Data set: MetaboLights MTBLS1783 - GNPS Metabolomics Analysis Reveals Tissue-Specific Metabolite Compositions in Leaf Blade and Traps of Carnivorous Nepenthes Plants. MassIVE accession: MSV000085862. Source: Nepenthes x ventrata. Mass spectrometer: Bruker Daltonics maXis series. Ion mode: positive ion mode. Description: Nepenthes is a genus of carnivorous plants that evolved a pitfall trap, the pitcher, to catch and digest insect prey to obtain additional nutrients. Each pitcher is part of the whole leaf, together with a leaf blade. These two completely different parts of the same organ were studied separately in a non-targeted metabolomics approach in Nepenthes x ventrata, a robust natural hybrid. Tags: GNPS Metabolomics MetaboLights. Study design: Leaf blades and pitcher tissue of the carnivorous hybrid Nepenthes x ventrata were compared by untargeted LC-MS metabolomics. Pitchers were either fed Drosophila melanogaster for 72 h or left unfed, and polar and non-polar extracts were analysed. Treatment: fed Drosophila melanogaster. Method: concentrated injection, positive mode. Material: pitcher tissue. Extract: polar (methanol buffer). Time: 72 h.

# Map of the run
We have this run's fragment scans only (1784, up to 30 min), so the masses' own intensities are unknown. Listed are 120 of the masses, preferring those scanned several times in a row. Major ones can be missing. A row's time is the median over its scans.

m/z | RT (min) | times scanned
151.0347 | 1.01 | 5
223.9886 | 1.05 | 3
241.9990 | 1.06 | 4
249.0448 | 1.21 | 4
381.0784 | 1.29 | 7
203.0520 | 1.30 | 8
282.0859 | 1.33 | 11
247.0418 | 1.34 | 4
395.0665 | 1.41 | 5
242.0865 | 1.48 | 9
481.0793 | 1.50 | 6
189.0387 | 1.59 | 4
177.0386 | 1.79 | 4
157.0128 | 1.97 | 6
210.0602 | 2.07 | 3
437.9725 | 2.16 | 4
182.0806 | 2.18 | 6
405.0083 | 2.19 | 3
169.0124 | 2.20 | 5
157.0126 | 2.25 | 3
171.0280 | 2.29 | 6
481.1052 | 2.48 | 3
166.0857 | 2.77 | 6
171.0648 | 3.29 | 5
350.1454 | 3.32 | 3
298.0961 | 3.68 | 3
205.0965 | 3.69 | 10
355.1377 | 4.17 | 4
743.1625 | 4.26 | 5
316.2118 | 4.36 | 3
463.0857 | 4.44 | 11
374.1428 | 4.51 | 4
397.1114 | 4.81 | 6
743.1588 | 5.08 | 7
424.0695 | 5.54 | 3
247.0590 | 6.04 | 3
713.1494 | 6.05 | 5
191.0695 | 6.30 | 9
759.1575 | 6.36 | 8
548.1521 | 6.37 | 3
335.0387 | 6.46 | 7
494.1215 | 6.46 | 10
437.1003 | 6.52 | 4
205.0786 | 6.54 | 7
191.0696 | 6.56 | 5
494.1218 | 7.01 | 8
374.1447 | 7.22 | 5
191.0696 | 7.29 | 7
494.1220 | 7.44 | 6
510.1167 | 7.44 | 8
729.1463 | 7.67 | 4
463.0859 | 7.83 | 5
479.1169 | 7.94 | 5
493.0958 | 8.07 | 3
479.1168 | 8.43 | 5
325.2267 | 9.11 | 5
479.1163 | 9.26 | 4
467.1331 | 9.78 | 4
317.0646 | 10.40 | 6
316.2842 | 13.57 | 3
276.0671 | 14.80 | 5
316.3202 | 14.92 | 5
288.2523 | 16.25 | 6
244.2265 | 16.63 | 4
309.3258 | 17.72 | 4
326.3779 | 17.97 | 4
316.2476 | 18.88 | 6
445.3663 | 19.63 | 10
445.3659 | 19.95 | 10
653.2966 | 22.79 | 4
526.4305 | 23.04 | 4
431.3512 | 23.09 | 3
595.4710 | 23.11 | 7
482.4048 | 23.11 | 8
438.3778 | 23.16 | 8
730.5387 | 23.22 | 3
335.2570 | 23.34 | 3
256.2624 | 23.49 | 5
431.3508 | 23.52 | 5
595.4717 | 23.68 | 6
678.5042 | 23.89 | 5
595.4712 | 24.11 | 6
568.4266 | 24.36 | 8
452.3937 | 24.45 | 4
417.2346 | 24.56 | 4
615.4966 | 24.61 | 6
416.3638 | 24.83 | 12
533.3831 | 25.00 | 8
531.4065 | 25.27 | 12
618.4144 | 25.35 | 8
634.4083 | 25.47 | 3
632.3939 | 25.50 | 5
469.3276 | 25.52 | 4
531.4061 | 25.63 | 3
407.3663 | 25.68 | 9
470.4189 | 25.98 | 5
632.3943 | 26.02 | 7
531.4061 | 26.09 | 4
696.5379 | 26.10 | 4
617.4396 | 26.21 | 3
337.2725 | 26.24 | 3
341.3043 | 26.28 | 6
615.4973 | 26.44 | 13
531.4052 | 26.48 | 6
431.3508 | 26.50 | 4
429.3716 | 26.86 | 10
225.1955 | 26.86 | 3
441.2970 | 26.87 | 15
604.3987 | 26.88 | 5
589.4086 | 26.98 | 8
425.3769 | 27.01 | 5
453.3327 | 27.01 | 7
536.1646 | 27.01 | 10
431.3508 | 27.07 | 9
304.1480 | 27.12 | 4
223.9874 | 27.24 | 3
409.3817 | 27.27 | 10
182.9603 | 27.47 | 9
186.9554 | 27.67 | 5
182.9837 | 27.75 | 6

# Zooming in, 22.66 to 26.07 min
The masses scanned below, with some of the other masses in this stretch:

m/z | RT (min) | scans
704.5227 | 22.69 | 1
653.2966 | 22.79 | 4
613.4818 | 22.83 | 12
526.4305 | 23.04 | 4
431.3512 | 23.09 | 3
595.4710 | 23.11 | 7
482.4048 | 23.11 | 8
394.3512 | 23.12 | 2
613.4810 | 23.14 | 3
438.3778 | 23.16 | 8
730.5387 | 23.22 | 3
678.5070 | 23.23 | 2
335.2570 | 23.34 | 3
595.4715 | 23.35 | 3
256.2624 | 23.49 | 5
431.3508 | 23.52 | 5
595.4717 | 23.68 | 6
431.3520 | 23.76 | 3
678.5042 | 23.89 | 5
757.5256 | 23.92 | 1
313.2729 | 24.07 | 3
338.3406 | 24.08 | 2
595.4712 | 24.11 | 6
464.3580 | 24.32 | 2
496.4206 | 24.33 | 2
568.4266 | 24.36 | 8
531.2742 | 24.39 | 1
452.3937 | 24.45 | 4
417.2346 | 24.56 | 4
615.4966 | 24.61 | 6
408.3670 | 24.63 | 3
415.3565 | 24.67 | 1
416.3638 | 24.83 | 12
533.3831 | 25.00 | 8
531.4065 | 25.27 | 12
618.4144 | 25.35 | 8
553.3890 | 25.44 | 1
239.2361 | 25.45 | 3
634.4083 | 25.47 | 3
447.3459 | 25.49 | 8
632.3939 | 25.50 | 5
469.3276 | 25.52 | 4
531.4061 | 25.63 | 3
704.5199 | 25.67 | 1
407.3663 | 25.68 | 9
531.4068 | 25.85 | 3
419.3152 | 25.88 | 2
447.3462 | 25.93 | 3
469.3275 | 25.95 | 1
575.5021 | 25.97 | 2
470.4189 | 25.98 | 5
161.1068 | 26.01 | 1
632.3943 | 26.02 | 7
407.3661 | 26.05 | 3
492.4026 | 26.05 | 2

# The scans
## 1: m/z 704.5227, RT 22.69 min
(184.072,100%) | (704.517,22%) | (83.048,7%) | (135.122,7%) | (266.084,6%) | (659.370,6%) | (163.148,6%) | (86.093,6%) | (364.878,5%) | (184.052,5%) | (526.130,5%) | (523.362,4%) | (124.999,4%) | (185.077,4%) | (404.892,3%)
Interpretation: phosphatidylcholine; PC 30:1; C38H74NO8P; [M+H]+.
Peak formulas, by exact mass:
83.048: C5H7O+
124.999: C2H6O4P+
163.148: C12H19+
184.072: C5H15NO4P+
704.517: precursor

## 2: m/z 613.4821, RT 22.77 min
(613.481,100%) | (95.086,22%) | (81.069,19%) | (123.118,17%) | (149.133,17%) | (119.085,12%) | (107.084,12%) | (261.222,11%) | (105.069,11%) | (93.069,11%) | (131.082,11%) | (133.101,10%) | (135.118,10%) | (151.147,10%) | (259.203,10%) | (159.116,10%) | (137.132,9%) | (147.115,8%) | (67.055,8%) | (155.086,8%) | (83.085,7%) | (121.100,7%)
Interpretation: Ion C39H65O5+, likely [M+H]+ of C39H64O5; structure open. Confidence 0.91. Class: Glycerolipids.
Peak formulas, by exact mass:
67.055: C5H7+
81.069: C6H9+
83.085: C6H11+
93.069: C7H9+
95.086: C7H11+
105.069: C8H9+
119.085: C9H11+
133.101: C10H13+
137.132: C10H17+
149.133: C11H17+
151.147: C11H19+
155.086: C12H11+
159.116: C12H15+
261.222: C18H29O+
613.481: precursor

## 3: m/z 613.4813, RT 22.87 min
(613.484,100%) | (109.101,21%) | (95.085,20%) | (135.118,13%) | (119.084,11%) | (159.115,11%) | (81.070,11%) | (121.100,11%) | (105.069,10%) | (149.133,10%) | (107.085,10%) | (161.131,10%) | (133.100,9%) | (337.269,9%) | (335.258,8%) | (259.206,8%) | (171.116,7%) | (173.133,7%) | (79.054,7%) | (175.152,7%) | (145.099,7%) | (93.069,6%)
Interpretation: Ion C39H65O5+, likely [M+H]+ of C39H64O5; structure open. Confidence 0.94. Class: Glycerolipids.
Peak formulas, by exact mass:
79.054: C6H7+
81.070: C6H9+
93.069: C7H9+
95.085: C7H11+
105.069: C8H9+
107.085: C8H11+
109.101: C8H13+
121.100: C9H13+
133.100: C10H13+
149.133: C11H17+
159.115: C12H15+
161.131: C12H17+
171.116: C13H15+
173.133: C13H17+
259.206: C18H27O+
335.258: C21H35O3+
613.484: precursor

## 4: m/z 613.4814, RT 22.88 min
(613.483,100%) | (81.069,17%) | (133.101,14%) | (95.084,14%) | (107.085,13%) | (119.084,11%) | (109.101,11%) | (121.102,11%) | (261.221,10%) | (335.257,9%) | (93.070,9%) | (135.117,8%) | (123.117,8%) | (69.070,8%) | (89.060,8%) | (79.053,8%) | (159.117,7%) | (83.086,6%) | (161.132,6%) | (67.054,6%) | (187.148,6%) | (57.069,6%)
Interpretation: Ion C39H65O5+, likely [M+H]+ of C39H64O5; structure open. Confidence 0.93. Class: Glycerolipids.
Peak formulas, by exact mass:
67.054: C5H7+
69.070: C5H9+
79.053: C6H7+
81.069: C6H9+
83.086: C6H11+
93.070: C7H9+
95.084: C7H11+
107.085: C8H11+
109.101: C8H13+
119.084: C9H11+
121.102: C9H13+
123.117: C9H15+
133.101: C10H13+
135.117: C10H15+
159.117: C12H15+
161.132: C12H17+
187.148: C14H19+
261.221: C18H29O+
335.257: C21H35O3+
613.483: precursor

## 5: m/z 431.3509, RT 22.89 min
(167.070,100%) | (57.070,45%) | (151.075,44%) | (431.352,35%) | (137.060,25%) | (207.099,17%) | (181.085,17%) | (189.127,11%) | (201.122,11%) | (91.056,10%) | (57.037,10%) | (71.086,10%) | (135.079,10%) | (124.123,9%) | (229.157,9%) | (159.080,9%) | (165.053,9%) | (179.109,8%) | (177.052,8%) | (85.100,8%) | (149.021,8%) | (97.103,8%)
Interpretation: The ion is C28H47O3+. Confidence 0.92.
Peak formulas, by exact mass:
57.070: C4H9+
71.086: C5H11+
137.060: C8H9O2+
151.075: C9H11O2+
159.080: C11H11O+
165.053: C9H9O3+
167.070: C9H11O3+
181.085: C10H13O3+
189.127: C13H17O+
431.352: precursor

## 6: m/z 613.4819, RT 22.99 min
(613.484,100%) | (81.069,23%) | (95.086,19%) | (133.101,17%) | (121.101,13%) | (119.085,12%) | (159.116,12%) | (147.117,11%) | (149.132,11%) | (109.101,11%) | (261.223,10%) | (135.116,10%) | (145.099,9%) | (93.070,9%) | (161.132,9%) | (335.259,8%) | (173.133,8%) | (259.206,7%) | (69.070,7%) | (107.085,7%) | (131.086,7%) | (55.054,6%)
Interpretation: Ion C39H65O5+, likely [M+H]+ of C39H64O5; structure open. Confidence 0.94. Class: Glycerolipids.
Peak formulas, by exact mass:
55.054: C4H7+
69.070: C5H9+
81.069: C6H9+
93.070: C7H9+
95.086: C7H11+
107.085: C8H11+
109.101: C8H13+
119.085: C9H11+
121.101: C9H13+
131.086: C10H11+
133.101: C10H13+
135.116: C10H15+
147.117: C11H15+
149.132: C11H17+
159.116: C12H15+
161.132: C12H17+
173.133: C13H17+
259.206: C18H27O+
613.484: precursor

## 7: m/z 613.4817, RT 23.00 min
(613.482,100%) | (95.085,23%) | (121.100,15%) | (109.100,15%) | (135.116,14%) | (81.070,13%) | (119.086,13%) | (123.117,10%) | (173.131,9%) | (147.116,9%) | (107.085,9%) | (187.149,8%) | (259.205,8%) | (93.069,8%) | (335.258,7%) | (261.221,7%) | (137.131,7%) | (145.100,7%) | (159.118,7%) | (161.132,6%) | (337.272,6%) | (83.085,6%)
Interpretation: Ion C39H65O5+, likely [M+H]+ of C39H64O5; structure open. Confidence 0.95. Class: Glycerolipids.
Peak formulas, by exact mass:
81.070: C6H9+
83.085: C6H11+
93.069: C7H9+
95.085: C7H11+
107.085: C8H11+
109.100: C8H13+
119.086: C9H11+
121.100: C9H13+
123.117: C9H15+
135.116: C10H15+
137.131: C10H17+
145.100: C11H13+
147.116: C11H15+
161.132: C12H17+
259.205: C18H27O+
261.221: C18H29O+
335.258: C21H35O3+
337.272: C21H37O3+
613.482: precursor

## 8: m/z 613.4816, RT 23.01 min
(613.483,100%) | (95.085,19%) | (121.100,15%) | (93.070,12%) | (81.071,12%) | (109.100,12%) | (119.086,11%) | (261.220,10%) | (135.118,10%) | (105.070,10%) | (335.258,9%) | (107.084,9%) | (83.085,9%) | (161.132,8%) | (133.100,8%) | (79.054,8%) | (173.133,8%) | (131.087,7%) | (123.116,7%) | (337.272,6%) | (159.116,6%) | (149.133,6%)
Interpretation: Ion C39H65O5+, likely [M+H]+ of C39H64O5; structure open. Confidence 0.95. Class: Glycerolipids.
Peak formulas, by exact mass:
79.054: C6H7+
83.085: C6H11+
93.070: C7H9+
95.085: C7H11+
105.070: C8H9+
109.100: C8H13+
119.086: C9H11+
121.100: C9H13+
123.116: C9H15+
133.100: C10H13+
149.133: C11H17+
159.116: C12H15+
161.132: C12H17+
173.133: C13H17+
261.220: C18H29O+
335.258: C21H35O3+
337.272: C21H37O3+
613.483: precursor

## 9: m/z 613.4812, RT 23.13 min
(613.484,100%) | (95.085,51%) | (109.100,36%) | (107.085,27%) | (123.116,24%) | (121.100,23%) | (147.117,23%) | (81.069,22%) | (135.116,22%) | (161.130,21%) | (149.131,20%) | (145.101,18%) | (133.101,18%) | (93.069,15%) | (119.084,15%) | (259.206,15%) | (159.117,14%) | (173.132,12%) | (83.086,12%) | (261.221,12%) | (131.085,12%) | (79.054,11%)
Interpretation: Ion C39H65O5+, likely [M+H]+ of C39H64O5; structure open. Confidence 0.95. Class: Glycerolipids.
Peak formulas, by exact mass:
79.054: C6H7+
81.069: C6H9+
83.086: C6H11+
93.069: C7H9+
95.085: C7H11+
107.085: C8H11+
109.100: C8H13+
121.100: C9H13+
123.116: C9H15+
131.085: C10H11+
133.101: C10H13+
135.116: C10H15+
145.101: C11H13+
147.117: C11H15+
159.117: C12H15+
173.132: C13H17+
259.206: C18H27O+
261.221: C18H29O+
613.484: precursor

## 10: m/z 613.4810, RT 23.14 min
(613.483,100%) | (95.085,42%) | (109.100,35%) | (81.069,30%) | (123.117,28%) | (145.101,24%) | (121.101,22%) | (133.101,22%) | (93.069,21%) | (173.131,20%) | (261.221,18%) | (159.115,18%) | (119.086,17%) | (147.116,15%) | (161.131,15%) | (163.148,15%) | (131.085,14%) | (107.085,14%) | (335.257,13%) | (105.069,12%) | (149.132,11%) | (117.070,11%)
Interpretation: Ion C39H65O5+, likely [M+H]+ of C39H64O5; structure open. Confidence 0.95. Class: Glycerolipids.
Peak formulas, by exact mass:
81.069: C6H9+
93.069: C7H9+
95.085: C7H11+
105.069: C8H9+
107.085: C8H11+
109.100: C8H13+
117.070: C9H9+
119.086: C9H11+
121.101: C9H13+
123.117: C9H15+
131.085: C10H11+
133.101: C10H13+
145.101: C11H13+
147.116: C11H15+
149.132: C11H17+
161.131: C12H17+
163.148: C12H19+
261.221: C18H29O+
335.257: C21H35O3+
613.483: precursor

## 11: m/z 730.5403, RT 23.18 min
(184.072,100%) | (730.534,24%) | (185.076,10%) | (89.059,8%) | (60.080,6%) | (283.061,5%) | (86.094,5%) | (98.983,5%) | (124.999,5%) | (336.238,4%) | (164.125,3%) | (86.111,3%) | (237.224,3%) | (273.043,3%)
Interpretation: The ion is C40H77NO8P+. Confidence 1.00. Class: Glycerophospholipids.
Peak formulas, by exact mass:
60.080: C3H10N+
98.983: H4O4P+
124.999: C2H6O4P+
184.072: C5H15NO4P+
730.534: precursor

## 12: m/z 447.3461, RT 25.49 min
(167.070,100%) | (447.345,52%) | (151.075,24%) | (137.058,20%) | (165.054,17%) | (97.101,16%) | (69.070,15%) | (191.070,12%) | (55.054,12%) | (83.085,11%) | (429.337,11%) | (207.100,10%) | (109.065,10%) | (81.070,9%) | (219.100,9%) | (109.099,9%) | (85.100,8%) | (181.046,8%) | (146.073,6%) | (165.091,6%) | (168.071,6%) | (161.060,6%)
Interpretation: The ion is C28H47O4+. Confidence 0.91.
Peak formulas, by exact mass:
55.054: C4H7+
69.070: C5H9+
81.070: C6H9+
83.085: C6H11+
97.101: C7H13+
109.065: C7H9O+
137.058: C8H9O2+
151.075: C9H11O2+
161.060: C10H9O2+
165.054: C9H9O3+
165.091: C10H13O2+
167.070: C9H11O3+
191.070: C11H11O3+
219.100: C13H15O3+
429.337: C28H45O3+ loss of H2O
447.345: precursor

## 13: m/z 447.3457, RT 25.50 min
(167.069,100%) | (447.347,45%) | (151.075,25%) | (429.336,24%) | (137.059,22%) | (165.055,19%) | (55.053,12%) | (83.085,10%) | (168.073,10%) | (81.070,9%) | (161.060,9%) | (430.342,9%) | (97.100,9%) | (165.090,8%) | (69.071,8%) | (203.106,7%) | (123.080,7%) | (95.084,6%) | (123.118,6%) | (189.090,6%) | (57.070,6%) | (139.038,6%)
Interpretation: The ion is C28H47O4+. Confidence 0.91.
Peak formulas, by exact mass:
55.053: C4H7+
57.070: C4H9+
69.071: C5H9+
81.070: C6H9+
83.085: C6H11+
97.100: C7H13+
123.080: C8H11O+
137.059: C8H9O2+
139.038: C7H7O3+
151.075: C9H11O2+
161.060: C10H9O2+
165.055: C9H9O3+
165.090: C10H13O2+
167.069: C9H11O3+
189.090: C12H13O2+
203.106: C13H15O2+
429.336: C28H45O3+ loss of H2O
447.347: precursor

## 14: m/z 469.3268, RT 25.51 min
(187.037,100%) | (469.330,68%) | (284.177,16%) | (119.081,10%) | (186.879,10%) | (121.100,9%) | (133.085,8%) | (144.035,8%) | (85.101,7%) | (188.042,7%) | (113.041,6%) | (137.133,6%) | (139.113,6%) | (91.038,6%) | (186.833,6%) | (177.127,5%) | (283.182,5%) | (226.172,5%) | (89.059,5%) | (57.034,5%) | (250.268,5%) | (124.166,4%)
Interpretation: The ion is C28H46NaO4+. Another ion of the same compound would help confirm this. Confidence 0.95.
Peak formulas, by exact mass:
57.034: C3H5O+
85.101: C6H13+
91.038: C3H7O3+
121.100: C9H13+
137.133: C10H17+
177.127: C12H17O+
187.037: C9H8NaO3+
469.330: precursor

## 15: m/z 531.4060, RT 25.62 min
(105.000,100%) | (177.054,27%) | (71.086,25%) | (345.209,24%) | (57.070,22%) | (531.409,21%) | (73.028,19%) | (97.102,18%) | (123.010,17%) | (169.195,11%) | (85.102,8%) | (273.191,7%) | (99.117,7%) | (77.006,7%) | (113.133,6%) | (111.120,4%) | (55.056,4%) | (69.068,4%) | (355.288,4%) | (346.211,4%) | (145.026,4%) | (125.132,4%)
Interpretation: [M+H]+ of C30H58O5S; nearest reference CCCCCCCCCCCCOC(=O)CCSCCC(=O)OCCCCCCC(O)CCCCC, or a close isomer. The spectrum does not place double bonds or branches. Compound class: Carboxylic acids and derivatives.
Peak formulas, by exact mass:
71.086: C5H11+
73.028: C3H5O2+
85.102: C6H13+
99.117: C7H15+
105.000: C3H5O2S+
113.133: C8H17+
123.010: C3H7O3S+
125.132: C9H17+
169.195: C12H25+
345.209: C18H33O4S+ loss of C12H26O
531.409: precursor

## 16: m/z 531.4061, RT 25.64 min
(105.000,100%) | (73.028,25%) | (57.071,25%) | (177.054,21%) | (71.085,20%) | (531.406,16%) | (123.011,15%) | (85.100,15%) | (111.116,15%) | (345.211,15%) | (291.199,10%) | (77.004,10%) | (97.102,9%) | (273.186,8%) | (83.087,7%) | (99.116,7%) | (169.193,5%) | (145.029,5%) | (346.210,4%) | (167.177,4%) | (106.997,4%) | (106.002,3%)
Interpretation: C30H58O5S, [M+H]+: CCCCCCCCCCCCOC(=O)CCSCCC(=O)OCCCCCCC(O)CCCCC or an isomer (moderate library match). The spectrum does not place double bonds or branches. Belongs to Carboxylic acids and derivatives.
Peak formulas, by exact mass:
71.085: C5H11+
73.028: C3H5O2+
85.100: C6H13+
97.102: C7H13+
99.116: C7H15+
105.000: C3H5O2S+
111.116: C8H15+
123.011: C3H7O3S+
291.199: C15H31O3S+
531.406: precursor

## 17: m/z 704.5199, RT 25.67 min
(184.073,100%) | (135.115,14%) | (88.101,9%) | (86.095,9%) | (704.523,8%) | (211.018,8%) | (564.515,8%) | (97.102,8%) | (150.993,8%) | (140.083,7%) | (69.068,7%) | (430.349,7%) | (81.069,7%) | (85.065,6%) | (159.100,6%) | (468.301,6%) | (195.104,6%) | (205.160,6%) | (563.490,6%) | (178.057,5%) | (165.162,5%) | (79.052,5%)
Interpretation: Fragments are those of a phosphatidylcholine. Mass fits PC 30:1, C38H74NO8P, as [M+H]+.
Peak formulas, by exact mass:
85.065: C5H9O+
86.095: C5H12N+
97.102: C7H13+
159.100: C8H15O3+
184.073: C5H15NO4P+
704.523: precursor

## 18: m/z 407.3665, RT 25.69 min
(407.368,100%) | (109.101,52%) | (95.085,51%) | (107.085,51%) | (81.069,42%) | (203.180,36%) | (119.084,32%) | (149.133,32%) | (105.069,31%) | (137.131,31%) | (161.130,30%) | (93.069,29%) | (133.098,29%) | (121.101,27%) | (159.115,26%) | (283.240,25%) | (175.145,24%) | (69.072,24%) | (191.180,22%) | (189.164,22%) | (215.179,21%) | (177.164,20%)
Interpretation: The ion is C30H47+. Confidence 0.97.
Peak formulas, by exact mass:
81.069: C6H9+
93.069: C7H9+
95.085: C7H11+
105.069: C8H9+
107.085: C8H11+
109.101: C8H13+
121.101: C9H13+
149.133: C11H17+
177.164: C13H21+
189.164: C14H21+
191.180: C14H23+
203.180: C15H23+
215.179: C16H23+ loss of C14H24
283.240: C21H31+ loss of C9H16
407.368: precursor

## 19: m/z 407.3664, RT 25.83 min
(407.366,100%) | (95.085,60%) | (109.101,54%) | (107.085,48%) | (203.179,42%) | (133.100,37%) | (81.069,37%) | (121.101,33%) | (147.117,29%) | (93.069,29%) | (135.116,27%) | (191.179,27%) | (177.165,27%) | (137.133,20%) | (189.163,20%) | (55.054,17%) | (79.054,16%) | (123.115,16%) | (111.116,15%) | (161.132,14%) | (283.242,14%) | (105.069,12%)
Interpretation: The ion is C30H47+. Confidence 0.97.
Peak formulas, by exact mass:
55.054: C4H7+
79.054: C6H7+
81.069: C6H9+
93.069: C7H9+
95.085: C7H11+
105.069: C8H9+
107.085: C8H11+
109.101: C8H13+
111.116: C8H15+
121.101: C9H13+
133.100: C10H13+
135.116: C10H15+
147.117: C11H15+
161.132: C12H17+
189.163: C14H21+
191.179: C14H23+
203.179: C15H23+
283.242: C21H31+ loss of C9H16
407.366: precursor

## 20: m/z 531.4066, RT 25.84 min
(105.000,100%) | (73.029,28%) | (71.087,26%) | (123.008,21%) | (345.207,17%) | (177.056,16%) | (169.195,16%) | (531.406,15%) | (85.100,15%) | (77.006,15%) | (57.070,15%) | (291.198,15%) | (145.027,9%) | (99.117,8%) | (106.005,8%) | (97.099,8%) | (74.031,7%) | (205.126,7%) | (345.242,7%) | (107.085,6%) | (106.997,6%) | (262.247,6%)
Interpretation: Ion C30H59O5S+, likely [M+H]+ of C30H58O5S; structure open. Confidence 0.91. Class: Carboxylic acids and derivatives.
Peak formulas, by exact mass:
57.070: C4H9+
73.029: C3H5O2+
77.006: C2H5OS+
85.100: C6H13+
99.117: C7H15+
105.000: C3H5O2S+
106.997: C2H3O5+
107.085: C8H11+
169.195: C12H25+
291.198: C15H31O3S+
345.207: C18H33O4S+ loss of C12H26O
531.406: precursor

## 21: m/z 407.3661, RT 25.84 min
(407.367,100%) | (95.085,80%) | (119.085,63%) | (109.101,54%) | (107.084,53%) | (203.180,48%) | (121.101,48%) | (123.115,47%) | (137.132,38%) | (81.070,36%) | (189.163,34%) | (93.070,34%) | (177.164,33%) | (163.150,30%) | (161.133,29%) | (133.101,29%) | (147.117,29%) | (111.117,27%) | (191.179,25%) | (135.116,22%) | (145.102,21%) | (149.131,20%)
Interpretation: The ion is C30H47+. Confidence 0.97.
Peak formulas, by exact mass:
81.070: C6H9+
93.070: C7H9+
95.085: C7H11+
107.084: C8H11+
109.101: C8H13+
111.117: C8H15+
119.085: C9H11+
121.101: C9H13+
133.101: C10H13+
135.116: C10H15+
137.132: C10H17+
145.102: C11H13+
147.117: C11H15+
161.133: C12H17+
177.164: C13H21+
189.163: C14H21+
191.179: C14H23+
407.367: precursor

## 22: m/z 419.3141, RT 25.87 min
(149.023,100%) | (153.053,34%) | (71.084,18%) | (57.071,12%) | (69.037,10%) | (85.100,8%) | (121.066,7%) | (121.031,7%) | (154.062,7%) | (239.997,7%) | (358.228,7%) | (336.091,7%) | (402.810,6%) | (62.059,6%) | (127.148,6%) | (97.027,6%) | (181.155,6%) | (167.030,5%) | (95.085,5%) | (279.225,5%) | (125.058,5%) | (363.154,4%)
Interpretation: Ion C26H43O4+, likely [M+H]+ of C26H42O4; structure open. Confidence 0.90. Class: Benzene and substituted derivatives.
Possible structures for C26H42O4 [M+H]+ (probability):
Diisononyl phthalate, CC(C)CCCCCCOC(=O)c1ccccc1C(=O)OCCCCCCC(C)C (26%)
Octyl decyl phthalate, CCCCCCCCCCOC(=O)c1ccccc1C(=O)OCCCCCCCC (5%)
bis(4,5,5-trimethylhexyl) benzene-1,2-dicarboxylate, CC(CCCOC(=O)c1ccccc1C(=O)OCCCC(C)C(C)(C)C)C(C)(C)C (5%)
bis(4,5-dimethylheptyl) benzene-1,2-dicarboxylate, CCC(C)C(C)CCCOC(=O)c1ccccc1C(=O)OCCCC(C)C(C)CC (4%)
bis(4,6-dimethylheptyl) benzene-1,2-dicarboxylate, CC(C)CC(C)CCCOC(=O)c1ccccc1C(=O)OCCCC(C)CC(C)C (4%)
not listed (56%)
Peak formulas, by exact mass:
85.100: C6H13+
95.085: C7H11+
97.027: C5H5O2+
127.148: C9H19+
149.023: C8H5O3+

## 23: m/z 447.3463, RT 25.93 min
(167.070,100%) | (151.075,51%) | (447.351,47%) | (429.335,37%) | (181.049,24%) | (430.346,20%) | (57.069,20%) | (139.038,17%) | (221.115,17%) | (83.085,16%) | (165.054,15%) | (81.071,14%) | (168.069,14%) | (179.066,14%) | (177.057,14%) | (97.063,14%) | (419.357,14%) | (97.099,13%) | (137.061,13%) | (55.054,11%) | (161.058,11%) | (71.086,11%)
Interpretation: The ion is C28H47O4+. Confidence 0.95.
Peak formulas, by exact mass:
55.054: C4H7+
57.069: C4H9+
71.086: C5H11+
83.085: C6H11+
139.038: C7H7O3+
151.075: C9H11O2+
165.054: C9H9O3+
167.070: C9H11O3+
181.049: C9H9O4+
429.335: C28H45O3+ loss of H2O
447.351: precursor

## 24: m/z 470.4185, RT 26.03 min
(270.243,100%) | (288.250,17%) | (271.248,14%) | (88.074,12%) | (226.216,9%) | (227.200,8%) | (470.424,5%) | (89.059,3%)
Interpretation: Ion C28H56NO4+, likely [M+H]+ of C28H55NO4; structure open. Confidence 0.92. Class: Fatty Acyls.
Possible structures for C28H55NO4 [M+H]+ (probability):
2-[dodecanoyl(2-hydroxyethyl)amino]ethyl dodecanoate, CCCCCCCCCCCC(=O)OCCN(CCO)C(=O)CCCCCCCCCCC (43%)
2-(2-dodecanoyloxyethylamino)ethyl dodecanoate, CCCCCCCCCCCC(=O)OCCNCCOC(=O)CCCCCCCCCCC (8%)
not listed (49%)
Peak formulas, by exact mass:
226.216: C14H28NO+
227.200: C14H27O2+
270.243: C16H32NO2+
470.424: precursor

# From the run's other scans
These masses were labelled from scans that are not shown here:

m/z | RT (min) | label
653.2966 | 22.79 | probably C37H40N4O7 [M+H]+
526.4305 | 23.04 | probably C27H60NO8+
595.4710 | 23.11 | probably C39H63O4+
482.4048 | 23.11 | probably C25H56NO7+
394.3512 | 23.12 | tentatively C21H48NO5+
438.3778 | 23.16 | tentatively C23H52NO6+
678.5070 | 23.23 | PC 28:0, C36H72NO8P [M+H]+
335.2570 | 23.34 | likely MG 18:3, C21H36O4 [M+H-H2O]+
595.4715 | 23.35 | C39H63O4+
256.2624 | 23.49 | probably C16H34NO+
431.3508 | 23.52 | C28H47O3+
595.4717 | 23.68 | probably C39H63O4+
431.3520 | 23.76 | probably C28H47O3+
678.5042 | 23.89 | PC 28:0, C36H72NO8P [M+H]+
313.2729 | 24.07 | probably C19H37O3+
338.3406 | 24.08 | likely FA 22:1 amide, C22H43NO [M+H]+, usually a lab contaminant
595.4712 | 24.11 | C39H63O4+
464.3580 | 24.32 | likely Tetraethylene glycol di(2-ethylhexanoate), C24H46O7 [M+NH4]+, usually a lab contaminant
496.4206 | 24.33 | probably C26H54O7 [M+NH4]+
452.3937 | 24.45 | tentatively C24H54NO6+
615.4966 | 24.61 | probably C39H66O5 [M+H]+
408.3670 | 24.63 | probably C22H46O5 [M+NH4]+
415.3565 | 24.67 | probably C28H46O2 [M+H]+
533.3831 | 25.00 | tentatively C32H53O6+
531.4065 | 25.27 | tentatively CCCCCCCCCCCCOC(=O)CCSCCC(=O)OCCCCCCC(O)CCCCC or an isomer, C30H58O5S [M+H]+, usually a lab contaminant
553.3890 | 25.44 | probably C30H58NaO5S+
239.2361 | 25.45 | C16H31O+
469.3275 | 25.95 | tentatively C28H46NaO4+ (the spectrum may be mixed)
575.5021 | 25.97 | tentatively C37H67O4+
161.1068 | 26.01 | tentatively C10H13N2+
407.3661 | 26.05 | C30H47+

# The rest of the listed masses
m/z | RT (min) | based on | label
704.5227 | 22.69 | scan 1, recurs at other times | PC 30:1, C38H74NO8P [M+H]+ (perhaps background, or a peak's tail)
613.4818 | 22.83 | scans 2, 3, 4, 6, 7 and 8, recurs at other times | probably C39H64O5 [M+H]+ (perhaps background, or a peak's tail)
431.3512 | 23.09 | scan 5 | C28H47O3+
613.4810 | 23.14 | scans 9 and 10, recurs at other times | probably C39H64O5 [M+H]+ (perhaps background, or a peak's tail)
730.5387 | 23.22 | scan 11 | C40H77NO8P+
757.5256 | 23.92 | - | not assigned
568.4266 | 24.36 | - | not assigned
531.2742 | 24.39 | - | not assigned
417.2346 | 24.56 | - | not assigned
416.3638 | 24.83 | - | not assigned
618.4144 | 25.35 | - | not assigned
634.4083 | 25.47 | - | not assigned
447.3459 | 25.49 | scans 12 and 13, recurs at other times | C28H47O4+ (perhaps background, or a peak's tail)
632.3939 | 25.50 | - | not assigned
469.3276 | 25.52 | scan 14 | probably C28H46NaO4+
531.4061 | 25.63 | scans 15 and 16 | tentatively CCCCCCCCCCCCOC(=O)CCSCCC(=O)OCCCCCCC(O)CCCCC or an isomer, C30H58O5S [M+H]+, usually a lab contaminant
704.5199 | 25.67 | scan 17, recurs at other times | PC 30:1, C38H74NO8P [M+H]+ (perhaps background, or a peak's tail)
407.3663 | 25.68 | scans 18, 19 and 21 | C30H47+
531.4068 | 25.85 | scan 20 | probably C30H58O5S [M+H]+
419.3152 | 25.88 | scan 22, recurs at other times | probably C26H42O4 [M+H]+ (perhaps background, or a peak's tail)
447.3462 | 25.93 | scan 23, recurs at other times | C28H47O4+ (perhaps background, or a peak's tail)
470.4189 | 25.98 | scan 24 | probably C28H55NO4 [M+H]+
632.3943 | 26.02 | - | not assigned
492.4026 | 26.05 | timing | probably [M+Na]+ of the molecule that gives 470.4189 (C28H55NO4)

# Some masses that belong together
- At 25.98 min, 2 masses probably come from one molecule, C28H55NO4: 470.4189 [M+H]+ and 492.4026 [M+Na]+.